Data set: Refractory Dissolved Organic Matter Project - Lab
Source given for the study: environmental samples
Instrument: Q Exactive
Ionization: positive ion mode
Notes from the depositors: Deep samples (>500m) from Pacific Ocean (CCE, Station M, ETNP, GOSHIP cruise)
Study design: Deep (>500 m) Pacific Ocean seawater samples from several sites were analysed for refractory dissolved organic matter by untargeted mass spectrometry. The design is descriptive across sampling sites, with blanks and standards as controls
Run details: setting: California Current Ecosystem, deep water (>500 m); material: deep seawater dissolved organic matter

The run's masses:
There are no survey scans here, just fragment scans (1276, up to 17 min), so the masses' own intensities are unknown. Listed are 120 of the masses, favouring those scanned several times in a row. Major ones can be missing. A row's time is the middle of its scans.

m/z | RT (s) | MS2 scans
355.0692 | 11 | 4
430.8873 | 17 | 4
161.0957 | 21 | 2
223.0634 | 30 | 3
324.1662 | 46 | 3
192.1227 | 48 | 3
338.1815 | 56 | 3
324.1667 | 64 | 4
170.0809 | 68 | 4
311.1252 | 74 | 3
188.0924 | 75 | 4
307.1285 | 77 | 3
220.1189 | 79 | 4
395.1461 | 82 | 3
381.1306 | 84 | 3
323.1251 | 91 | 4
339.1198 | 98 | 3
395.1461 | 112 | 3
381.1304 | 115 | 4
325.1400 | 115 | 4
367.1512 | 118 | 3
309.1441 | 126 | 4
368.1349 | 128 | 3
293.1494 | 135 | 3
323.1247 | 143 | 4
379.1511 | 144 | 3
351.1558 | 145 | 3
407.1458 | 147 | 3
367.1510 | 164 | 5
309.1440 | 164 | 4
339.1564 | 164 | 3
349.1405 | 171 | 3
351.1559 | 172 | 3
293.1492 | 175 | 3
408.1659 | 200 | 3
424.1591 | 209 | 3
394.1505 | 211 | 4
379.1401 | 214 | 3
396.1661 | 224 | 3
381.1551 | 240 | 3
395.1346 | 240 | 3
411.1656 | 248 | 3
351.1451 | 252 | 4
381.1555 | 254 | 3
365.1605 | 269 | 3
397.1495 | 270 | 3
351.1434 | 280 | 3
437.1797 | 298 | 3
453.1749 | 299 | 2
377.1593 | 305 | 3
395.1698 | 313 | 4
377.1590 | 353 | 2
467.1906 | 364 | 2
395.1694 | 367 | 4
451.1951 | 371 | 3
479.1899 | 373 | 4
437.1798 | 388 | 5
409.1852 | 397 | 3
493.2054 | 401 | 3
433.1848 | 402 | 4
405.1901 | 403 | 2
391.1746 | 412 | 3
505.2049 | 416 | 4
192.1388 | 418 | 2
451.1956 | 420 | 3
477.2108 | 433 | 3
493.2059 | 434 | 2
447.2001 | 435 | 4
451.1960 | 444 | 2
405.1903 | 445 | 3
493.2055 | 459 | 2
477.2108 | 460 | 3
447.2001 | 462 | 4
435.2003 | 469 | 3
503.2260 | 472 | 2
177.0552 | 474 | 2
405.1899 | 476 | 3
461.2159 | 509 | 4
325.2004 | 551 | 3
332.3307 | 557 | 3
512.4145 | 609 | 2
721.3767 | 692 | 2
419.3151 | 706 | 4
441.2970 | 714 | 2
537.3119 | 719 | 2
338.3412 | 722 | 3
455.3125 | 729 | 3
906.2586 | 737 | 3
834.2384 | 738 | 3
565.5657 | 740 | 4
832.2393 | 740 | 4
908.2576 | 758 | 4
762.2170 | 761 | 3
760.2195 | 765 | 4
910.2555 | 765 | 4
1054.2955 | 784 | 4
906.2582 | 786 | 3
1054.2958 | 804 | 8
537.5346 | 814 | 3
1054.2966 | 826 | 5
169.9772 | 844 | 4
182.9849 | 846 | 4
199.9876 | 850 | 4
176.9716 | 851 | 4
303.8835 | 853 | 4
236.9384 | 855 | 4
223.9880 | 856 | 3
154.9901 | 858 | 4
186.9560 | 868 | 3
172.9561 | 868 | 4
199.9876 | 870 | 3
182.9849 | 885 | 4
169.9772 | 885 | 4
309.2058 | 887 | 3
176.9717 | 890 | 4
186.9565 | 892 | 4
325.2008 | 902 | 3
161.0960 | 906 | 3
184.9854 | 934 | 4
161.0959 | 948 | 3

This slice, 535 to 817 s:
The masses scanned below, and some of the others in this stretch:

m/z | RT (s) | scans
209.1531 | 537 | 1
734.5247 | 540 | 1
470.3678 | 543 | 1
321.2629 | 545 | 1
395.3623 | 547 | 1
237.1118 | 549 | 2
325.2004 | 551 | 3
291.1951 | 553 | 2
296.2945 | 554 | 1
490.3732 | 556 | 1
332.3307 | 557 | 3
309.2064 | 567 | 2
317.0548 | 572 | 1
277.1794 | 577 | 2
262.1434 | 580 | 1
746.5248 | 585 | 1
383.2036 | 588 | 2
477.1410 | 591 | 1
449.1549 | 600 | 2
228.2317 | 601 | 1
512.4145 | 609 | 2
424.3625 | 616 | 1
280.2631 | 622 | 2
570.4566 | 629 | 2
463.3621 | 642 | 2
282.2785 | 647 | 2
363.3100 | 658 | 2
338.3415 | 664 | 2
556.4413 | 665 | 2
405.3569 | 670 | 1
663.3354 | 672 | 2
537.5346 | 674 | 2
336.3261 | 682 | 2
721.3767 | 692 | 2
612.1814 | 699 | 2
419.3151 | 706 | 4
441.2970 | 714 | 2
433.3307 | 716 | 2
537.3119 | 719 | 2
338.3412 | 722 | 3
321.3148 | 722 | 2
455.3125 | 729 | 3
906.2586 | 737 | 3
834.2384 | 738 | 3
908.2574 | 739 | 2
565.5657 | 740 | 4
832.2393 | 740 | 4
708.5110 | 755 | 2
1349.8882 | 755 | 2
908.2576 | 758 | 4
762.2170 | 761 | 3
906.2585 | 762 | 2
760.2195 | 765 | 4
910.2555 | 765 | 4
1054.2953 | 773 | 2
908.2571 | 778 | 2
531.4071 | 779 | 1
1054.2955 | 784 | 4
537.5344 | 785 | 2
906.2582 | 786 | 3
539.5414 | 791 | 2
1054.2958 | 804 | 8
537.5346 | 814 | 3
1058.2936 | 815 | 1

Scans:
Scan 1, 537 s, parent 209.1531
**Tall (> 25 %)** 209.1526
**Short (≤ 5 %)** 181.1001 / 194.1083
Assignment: Composition C13H21O2+; not identified further. A better scan would help confirm this.

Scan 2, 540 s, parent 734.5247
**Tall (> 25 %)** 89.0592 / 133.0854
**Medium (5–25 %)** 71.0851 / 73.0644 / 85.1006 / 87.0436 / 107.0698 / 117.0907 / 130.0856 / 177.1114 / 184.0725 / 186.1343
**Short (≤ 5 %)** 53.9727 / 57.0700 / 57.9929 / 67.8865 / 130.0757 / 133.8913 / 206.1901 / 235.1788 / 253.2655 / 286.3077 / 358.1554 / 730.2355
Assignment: [M+NH4]+ of C35H72O14; a weak lead is CCCCCCCCCOCCOCCOCCOCCOCCOCCOCCOCCOCCOCCOCCOCCOCCO or something close to it. Likely class: Organooxygen compounds.
Structure candidates for C35H72O14 [M+NH4]+, most likely first:
- CCCCCCCCCOCCOCCOCCOCCOCCOCCOCCOCCOCCOCCOCCOCCOCCO (0.40)
- not listed (0.60)
Fragment ions:
- 71.0851: C5H11+
- 73.0644: C4H9O+
- 85.1006: C6H13+
- 87.0436: C4H7O2+
- 89.0592: C4H9O2+
- 107.0698: C4H11O3+
- 117.0907: C6H13O2+
- 133.0854: C6H13O3+
- 177.1114: C8H17O4+
- 206.1901: C14H24N+

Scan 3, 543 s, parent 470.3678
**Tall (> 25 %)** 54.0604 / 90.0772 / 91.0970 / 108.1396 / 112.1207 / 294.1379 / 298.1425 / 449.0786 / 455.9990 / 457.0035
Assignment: Composition C23H52NO8+; not identified further. A better scan would help confirm this.

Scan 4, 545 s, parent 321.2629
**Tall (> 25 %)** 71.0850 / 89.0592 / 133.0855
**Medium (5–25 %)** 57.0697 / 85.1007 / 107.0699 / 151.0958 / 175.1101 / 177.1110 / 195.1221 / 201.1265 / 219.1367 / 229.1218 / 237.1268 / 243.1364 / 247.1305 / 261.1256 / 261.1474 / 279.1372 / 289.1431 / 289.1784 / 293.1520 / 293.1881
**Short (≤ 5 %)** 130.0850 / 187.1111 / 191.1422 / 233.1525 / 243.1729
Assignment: [M+H]+ of C17H36O5; a weak lead is 2-[2-[2-(2-nonoxyethoxy)ethoxy]ethoxy]ethanol, CCCCCCCCCOCCOCCOCCOCCO or something close to it. Likely class: Organooxygen compounds.
Structure candidates for C17H36O5 [M+H]+, most likely first:
- 2-[2-[2-(2-nonoxyethoxy)ethoxy]ethoxy]ethanol, CCCCCCCCCOCCOCCOCCOCCO (0.36)
- not listed (0.64)
Fragment ions:
- 57.0697: C4H9+
- 71.0850: C5H11+
- 85.1007: C6H13+
- 107.0699: C4H11O3+
- 151.0958: C6H15O4+ loss of C11H22O
- 195.1221: C8H19O5+ loss of C9H18

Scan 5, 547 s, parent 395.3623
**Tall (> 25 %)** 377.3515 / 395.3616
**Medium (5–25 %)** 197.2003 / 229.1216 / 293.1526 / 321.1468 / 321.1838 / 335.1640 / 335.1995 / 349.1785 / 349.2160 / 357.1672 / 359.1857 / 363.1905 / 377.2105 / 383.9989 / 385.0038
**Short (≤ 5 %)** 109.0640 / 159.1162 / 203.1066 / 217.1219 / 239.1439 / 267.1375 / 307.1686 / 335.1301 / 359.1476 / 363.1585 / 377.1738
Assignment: Tentative composition C24H47N2O2+.

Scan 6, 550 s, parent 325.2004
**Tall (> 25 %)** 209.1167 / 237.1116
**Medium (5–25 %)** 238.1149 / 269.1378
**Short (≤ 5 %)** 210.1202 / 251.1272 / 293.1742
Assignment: C18H29O5+; most likely C18H28O5 as [M+H]+. No structure assigned.
Fragment ions:
- 209.1167: C12H17O3+ loss of C6H12O2
- 237.1116: C13H17O4+ loss of C5H12O
- 269.1378: C14H21O5+ loss of C4H8

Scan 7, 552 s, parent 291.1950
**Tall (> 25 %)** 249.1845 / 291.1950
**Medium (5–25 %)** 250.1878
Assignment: Composition C18H27O3+; not identified further. A better scan would help confirm this.
Fragment ions:
- 249.1845: C16H25O2+ loss of C2H2O
- 291.1950: precursor

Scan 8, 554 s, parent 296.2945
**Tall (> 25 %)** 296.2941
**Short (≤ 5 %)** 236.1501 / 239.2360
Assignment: Tentative composition C19H38NO+. Possibly formed in the source.
Fragment ions:
- 239.2360: C16H31O+ loss of C3H7N
- 296.2941: precursor

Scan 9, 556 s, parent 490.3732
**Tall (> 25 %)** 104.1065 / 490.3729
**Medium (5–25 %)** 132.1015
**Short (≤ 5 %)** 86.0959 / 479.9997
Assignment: [M+H]+ of C26H51NO7; probably LDGCC 16:0, CCCCCCCCCCCCCCCC(=O)OCC(O)COC(OCC[N+](C)(C)C)C(=O)[O-] or a near isomer.
Fragment ions:
- 86.0959: C5H12N+
- 104.1065: C5H14NO+
- 132.1015: C6H14NO2+
- 490.3729: precursor

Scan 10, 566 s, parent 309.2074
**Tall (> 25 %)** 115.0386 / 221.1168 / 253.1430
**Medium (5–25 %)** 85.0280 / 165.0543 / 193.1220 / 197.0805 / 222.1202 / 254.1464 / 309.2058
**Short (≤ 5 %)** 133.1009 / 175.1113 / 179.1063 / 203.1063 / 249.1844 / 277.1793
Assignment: Fragments with one fitting formula: 115.0386 C5H7O3+, 85.0280 C4H5O2+. Formula: undetermined. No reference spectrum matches.

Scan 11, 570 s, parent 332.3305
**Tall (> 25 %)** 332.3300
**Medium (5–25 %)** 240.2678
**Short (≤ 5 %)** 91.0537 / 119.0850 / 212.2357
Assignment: [M]+ of C23H42N; a weak lead is Benzyl-dimethyl-tetradecylammonium, CCCCCCCCCCCCCC[N+](C)(C)Cc1ccccc1 or something close to it.
Fragment ions:
- 91.0537: C7H7+
- 119.0850: C9H11+
- 212.2357: C14H30N+ loss of C9H12
- 240.2678: C16H34N+ loss of C7H8
- 332.3300: precursor

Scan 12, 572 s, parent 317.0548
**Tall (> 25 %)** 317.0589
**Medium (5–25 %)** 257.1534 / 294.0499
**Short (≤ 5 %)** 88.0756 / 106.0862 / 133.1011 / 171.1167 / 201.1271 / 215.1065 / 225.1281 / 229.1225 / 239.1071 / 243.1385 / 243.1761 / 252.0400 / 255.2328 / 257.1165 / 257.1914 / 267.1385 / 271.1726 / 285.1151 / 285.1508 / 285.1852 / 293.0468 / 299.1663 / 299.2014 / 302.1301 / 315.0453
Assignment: Fragments with one fitting formula: 106.0862 C4H12NO2+, 88.0756 C4H10NO+. Formula: undetermined. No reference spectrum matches.

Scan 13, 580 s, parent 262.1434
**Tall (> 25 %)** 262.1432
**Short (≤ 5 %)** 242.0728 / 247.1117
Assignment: Tentative composition C15H20NO3+. This ion alone may not settle the call.

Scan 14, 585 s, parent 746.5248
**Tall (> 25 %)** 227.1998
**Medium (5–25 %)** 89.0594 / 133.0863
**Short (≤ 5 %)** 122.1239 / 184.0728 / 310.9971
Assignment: [M+NH4]+ of C36H72O14; a weak lead is CCCCCCCCCCCC(=O)OCCOCCOCCOCCOCCOCCOCCOCCOCCOCCOCCOCCO or something close to it.
Fragment ions:
- 89.0594: C4H9O2+
- 133.0863: C6H13O3+
- 227.1998: C14H27O2+

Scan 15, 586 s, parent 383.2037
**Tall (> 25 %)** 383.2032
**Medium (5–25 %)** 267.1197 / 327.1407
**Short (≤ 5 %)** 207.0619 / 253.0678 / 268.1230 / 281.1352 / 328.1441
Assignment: [M+Na]+ of C18H32O7, probably Tributyl citrate, CCCCOC(=O)CC(O)(CC(=O)OCCCC)C(=O)OCCCC. Likely class: Carboxylic acids and derivatives.
Structure candidates for C18H32O7 [M+Na]+, most likely first:
- Tributyl citrate, CCCCOC(=O)CC(O)(CC(=O)OCCCC)C(=O)OCCCC (0.86)
- tris(2-methylpropyl) 2-hydroxypropane-1,2,3-tricarboxylate, CC(C)COC(=O)CC(O)(CC(=O)OCC(C)C)C(=O)OCC(C)C (0.06)
- not listed (0.08)
Fragment ions:
- 207.0619: C9H12NaO4+ loss of C9H20O3
- 267.1197: C12H20NaO5+ loss of C6H12O2
- 281.1352: C13H22NaO5+ loss of C5H10O2
- 327.1407: C14H24NaO7+ loss of C4H8
- 383.2032: precursor

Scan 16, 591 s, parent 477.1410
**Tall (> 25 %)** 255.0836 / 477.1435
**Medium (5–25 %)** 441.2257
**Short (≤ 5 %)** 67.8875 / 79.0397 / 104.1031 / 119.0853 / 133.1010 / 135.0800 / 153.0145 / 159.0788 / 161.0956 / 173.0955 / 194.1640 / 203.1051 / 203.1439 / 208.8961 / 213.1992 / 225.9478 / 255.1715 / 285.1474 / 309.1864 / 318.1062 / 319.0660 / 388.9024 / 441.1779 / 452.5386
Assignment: Fragments with one fitting formula: 135.0800 C9H11O+, 133.1010 C10H13+, 119.0853 C9H11+. Formula: undetermined. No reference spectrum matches.

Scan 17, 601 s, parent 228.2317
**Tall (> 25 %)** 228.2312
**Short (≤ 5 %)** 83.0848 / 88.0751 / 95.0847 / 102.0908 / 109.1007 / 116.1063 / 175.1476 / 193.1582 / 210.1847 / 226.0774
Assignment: Composition C14H30NO+; not identified further. Likely class: Fatty Acyls.
Fragment ions:
- 83.0848: C6H11+ loss of C8H19NO
- 88.0751: C4H10NO+ loss of C10H20
- 95.0847: C7H11+
- 102.0908: C5H12NO+ loss of C9H18
- 109.1007: C8H13+
- 116.1063: C6H14NO+ loss of C8H16
- 228.2312: precursor

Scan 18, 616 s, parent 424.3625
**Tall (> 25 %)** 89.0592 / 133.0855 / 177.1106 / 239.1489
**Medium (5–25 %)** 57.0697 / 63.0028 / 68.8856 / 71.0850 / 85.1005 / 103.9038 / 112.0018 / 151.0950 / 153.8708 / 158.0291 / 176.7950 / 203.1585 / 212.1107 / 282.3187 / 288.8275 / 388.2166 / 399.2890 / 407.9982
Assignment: [M+NH4]+ of C22H46O6; probably Laureth-5, CCCCCCCCCCCCOCCOCCOCCOCCOCCO or a near isomer. Likely class: Organooxygen compounds.
Structure candidates for C22H46O6 [M+NH4]+, most likely first:
- Laureth-5, CCCCCCCCCCCCOCCOCCOCCOCCOCCO (0.23)
- CCCCCCCCCCC(C)OCCOCCOCCOCCOCCO (0.17)
- CCCCCCCCCC(CC)OCCOCCOCCOCCOCCO (0.09)
- CCCCCCCC(CCCC)OCCOCCOCCOCCOCCO (0.04)
- not listed (0.47)
Fragment ions:
- 57.0697: C4H9+
- 71.0850: C5H11+
- 85.1005: C6H13+
- 151.0950: C6H15O4+
- 239.1489: C10H23O6+ loss of C12H27N

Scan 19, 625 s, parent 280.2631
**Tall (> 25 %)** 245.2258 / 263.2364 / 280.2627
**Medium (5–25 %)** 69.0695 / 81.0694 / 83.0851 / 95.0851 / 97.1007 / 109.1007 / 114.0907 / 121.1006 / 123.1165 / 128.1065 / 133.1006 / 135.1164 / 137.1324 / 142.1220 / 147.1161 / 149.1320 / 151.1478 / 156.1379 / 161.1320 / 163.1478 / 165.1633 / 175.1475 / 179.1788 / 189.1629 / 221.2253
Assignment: Tentatively the lipid FA 18:2 amide (C18H33NO, [M+H]+).
Fragment ions:
- 69.0695: C5H9+
- 81.0694: C6H9+ loss of C12H25NO
- 83.0851: C6H11+ loss of C12H23NO
- 95.0851: C7H11+ loss of C11H23NO
- 97.1007: C7H13+ loss of C11H21NO
- 109.1007: C8H13+ loss of C10H21NO
- 114.0907: C6H12NO+ loss of C12H22
- 121.1006: C9H13+ loss of C9H21NO
- 123.1165: C9H15+ loss of C9H19NO
- 128.1065: C7H14NO+ loss of C11H20
- 133.1006: C10H13+
- 135.1164: C10H15+ loss of C8H19NO
- 137.1324: C10H17+ loss of C8H17NO
- 142.1220: C8H16NO+ loss of C10H18
- 147.1161: C11H15+
- 149.1320: C11H17+ loss of C7H17NO
- 151.1478: C11H19+ loss of C7H15NO
- 156.1379: C9H18NO+ loss of C9H16
- 163.1478: C12H19+ loss of C6H15NO
- 165.1633: C12H21+ loss of C6H13NO
- 179.1788: C13H23+ loss of C5H11NO
- 221.2253: C16H29+ loss of C2H5NO
- 245.2258: C18H29+ loss of H2O + NH3
- 263.2364: C18H31O+ loss of NH3
- 280.2627: precursor

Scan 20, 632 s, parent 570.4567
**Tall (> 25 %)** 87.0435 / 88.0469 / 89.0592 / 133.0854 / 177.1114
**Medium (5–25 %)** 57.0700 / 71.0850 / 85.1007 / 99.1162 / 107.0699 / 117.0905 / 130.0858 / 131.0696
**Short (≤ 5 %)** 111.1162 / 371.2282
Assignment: [M+NH4]+ of C29H60O9; a weak lead is CCCCCCCCCCCCCOCCOCCOCCOCCOCCOCCOCCOCCO or something close to it. Likely class: Organooxygen compounds.
Structure candidates for C29H60O9 [M+NH4]+, most likely first:
- CCCCCCCCCCCCCOCCOCCOCCOCCOCCOCCOCCOCCO (0.41)
- CC(C)CCCCCCCCCCOCCOCCOCCOCCOCCOCCOCCOCCO (0.10)
- not listed (0.49)
Fragment ions:
- 57.0700: C4H9+
- 71.0850: C5H11+
- 85.1007: C6H13+
- 87.0435: C4H7O2+
- 89.0592: C4H9O2+
- 99.1162: C7H15+
- 107.0699: C4H11O3+
- 111.1162: C8H15+
- 117.0905: C6H13O2+
- 131.0696: C6H11O3+
- 133.0854: C6H13O3+
- 177.1114: C8H17O4+

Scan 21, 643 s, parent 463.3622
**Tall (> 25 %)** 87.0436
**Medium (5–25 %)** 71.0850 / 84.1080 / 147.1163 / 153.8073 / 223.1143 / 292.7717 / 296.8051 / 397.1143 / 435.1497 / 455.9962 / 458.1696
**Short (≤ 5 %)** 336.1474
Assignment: Tentative composition C25H51O7+. A better scan would help confirm this.
Fragment ions:
- 71.0850: C5H11+
- 87.0436: C4H7O2+
- 147.1163: C11H15+

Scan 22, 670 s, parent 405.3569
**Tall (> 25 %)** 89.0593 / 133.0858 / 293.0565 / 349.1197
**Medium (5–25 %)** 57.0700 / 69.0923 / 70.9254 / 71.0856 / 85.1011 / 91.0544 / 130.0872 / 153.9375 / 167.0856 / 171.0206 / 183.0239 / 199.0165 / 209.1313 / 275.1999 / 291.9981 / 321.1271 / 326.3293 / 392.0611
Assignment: Composition C23H49O5+; not identified further. A better scan would help confirm this.

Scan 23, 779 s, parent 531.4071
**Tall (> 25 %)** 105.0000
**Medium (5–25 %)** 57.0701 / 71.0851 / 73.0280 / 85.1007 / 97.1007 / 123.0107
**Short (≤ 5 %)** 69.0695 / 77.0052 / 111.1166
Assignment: [M+H]+ of C30H58O5S; probably CCCCCCCCCCCCOC(=O)CCSCCC(=O)OCCCCCCC(O)CCCCC or a near isomer.
Fragment ions:
- 57.0701: C4H9+
- 71.0851: C5H11+
- 73.0280: C3H5O2+
- 77.0052: C2H5OS+
- 85.1007: C6H13+
- 97.1007: C7H13+
- 105.0000: C3H5O2S+
- 123.0107: C3H7O3S+

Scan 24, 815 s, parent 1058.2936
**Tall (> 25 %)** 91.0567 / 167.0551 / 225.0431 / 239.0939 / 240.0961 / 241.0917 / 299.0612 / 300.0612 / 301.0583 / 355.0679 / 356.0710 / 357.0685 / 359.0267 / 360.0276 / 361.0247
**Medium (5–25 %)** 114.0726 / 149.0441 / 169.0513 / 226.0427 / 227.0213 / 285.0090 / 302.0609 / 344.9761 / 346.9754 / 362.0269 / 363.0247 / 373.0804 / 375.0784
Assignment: Fragments with one fitting formula: 149.0441 C5H9O5+. Formula: undetermined. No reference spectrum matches.

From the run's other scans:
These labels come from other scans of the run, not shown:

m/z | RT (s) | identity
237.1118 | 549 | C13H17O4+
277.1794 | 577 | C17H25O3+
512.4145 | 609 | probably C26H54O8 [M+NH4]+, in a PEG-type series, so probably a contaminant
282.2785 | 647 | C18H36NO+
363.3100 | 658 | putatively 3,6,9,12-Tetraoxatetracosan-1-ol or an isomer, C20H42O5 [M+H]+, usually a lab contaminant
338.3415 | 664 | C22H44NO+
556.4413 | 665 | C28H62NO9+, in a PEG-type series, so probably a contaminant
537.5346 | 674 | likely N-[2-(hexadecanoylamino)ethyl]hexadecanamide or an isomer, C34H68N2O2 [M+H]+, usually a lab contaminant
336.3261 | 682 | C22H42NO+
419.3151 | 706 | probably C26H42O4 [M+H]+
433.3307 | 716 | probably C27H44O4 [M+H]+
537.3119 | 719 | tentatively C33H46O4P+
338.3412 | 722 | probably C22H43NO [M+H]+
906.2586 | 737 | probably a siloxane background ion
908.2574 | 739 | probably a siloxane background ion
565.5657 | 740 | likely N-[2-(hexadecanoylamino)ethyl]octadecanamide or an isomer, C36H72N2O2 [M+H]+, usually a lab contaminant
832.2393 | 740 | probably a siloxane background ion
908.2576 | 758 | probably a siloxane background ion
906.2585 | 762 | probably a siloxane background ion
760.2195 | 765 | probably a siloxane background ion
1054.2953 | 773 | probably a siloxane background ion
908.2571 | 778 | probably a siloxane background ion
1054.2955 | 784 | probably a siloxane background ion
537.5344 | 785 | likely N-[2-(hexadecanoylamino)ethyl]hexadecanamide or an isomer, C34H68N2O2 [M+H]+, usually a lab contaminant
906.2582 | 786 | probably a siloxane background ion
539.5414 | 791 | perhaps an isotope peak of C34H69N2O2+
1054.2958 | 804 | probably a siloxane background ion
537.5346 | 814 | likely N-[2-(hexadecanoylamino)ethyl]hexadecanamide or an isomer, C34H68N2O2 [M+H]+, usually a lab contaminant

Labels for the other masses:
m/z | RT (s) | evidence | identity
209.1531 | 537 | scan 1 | probably C13H21O2+
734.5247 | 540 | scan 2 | tentatively CCCCCCCCCOCCOCCOCCOCCOCCOCCOCCOCCOCCOCCOCCOCCOCCO or an isomer, C35H72O14 [M+NH4]+, usually a lab contaminant
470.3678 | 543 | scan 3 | probably C23H52NO8+
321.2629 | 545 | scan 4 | tentatively 2-[2-[2-(2-nonoxyethoxy)ethoxy]ethoxy]ethanol or an isomer, C17H36O5 [M+H]+, usually a lab contaminant
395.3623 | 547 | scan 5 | tentatively C24H47N2O2+
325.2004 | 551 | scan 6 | probably C18H28O5 [M+H]+
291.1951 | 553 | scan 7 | probably C18H27O3+
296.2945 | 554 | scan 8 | tentatively C19H38NO+
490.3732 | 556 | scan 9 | likely LDGCC 16:0 or an isomer, C26H51NO7 [M+H]+
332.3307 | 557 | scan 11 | tentatively Benzyl-dimethyl-tetradecylammonium or an isomer, C23H42N [M]+, usually a lab contaminant
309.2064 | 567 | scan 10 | unknown
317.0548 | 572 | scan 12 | unknown
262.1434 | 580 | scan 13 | tentatively C15H20NO3+
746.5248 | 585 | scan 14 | tentatively CCCCCCCCCCCC(=O)OCCOCCOCCOCCOCCOCCOCCOCCOCCOCCOCCOCCO or an isomer, C36H72O14 [M+NH4]+, usually a lab contaminant
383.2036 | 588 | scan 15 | likely Tributyl citrate, C18H32O7 [M+Na]+, usually a lab contaminant
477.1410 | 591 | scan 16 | unknown
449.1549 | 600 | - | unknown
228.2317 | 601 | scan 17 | C14H30NO+
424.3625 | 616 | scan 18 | likely Laureth-5 or an isomer, C22H46O6 [M+NH4]+, usually a lab contaminant
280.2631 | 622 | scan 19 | tentatively FA 18:2 amide, C18H33NO [M+H]+
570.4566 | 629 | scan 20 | tentatively CCCCCCCCCCCCCOCCOCCOCCOCCOCCOCCOCCOCCO or an isomer, C29H60O9 [M+NH4]+, usually a lab contaminant
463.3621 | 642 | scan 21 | tentatively C25H51O7+
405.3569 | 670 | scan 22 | probably C23H49O5+
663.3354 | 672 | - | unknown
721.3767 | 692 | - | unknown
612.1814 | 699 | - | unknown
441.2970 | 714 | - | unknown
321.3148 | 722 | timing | probably [M+H-NH3]+ of the molecule that gives 338.3412 (C22H43NO)
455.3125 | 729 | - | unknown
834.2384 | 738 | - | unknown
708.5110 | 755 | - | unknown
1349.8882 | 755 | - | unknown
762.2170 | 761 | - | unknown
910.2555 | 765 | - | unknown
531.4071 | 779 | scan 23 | likely CCCCCCCCCCCCOC(=O)CCSCCC(=O)OCCCCCCC(O)CCCCC or an isomer, C30H58O5S [M+H]+, usually a lab contaminant
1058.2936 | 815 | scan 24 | unknown

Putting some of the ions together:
- At 722 s, 2 masses probably come from one molecule, C22H43NO: 338.3412 [M+H]+ and 321.3148 [M+H-NH3]+.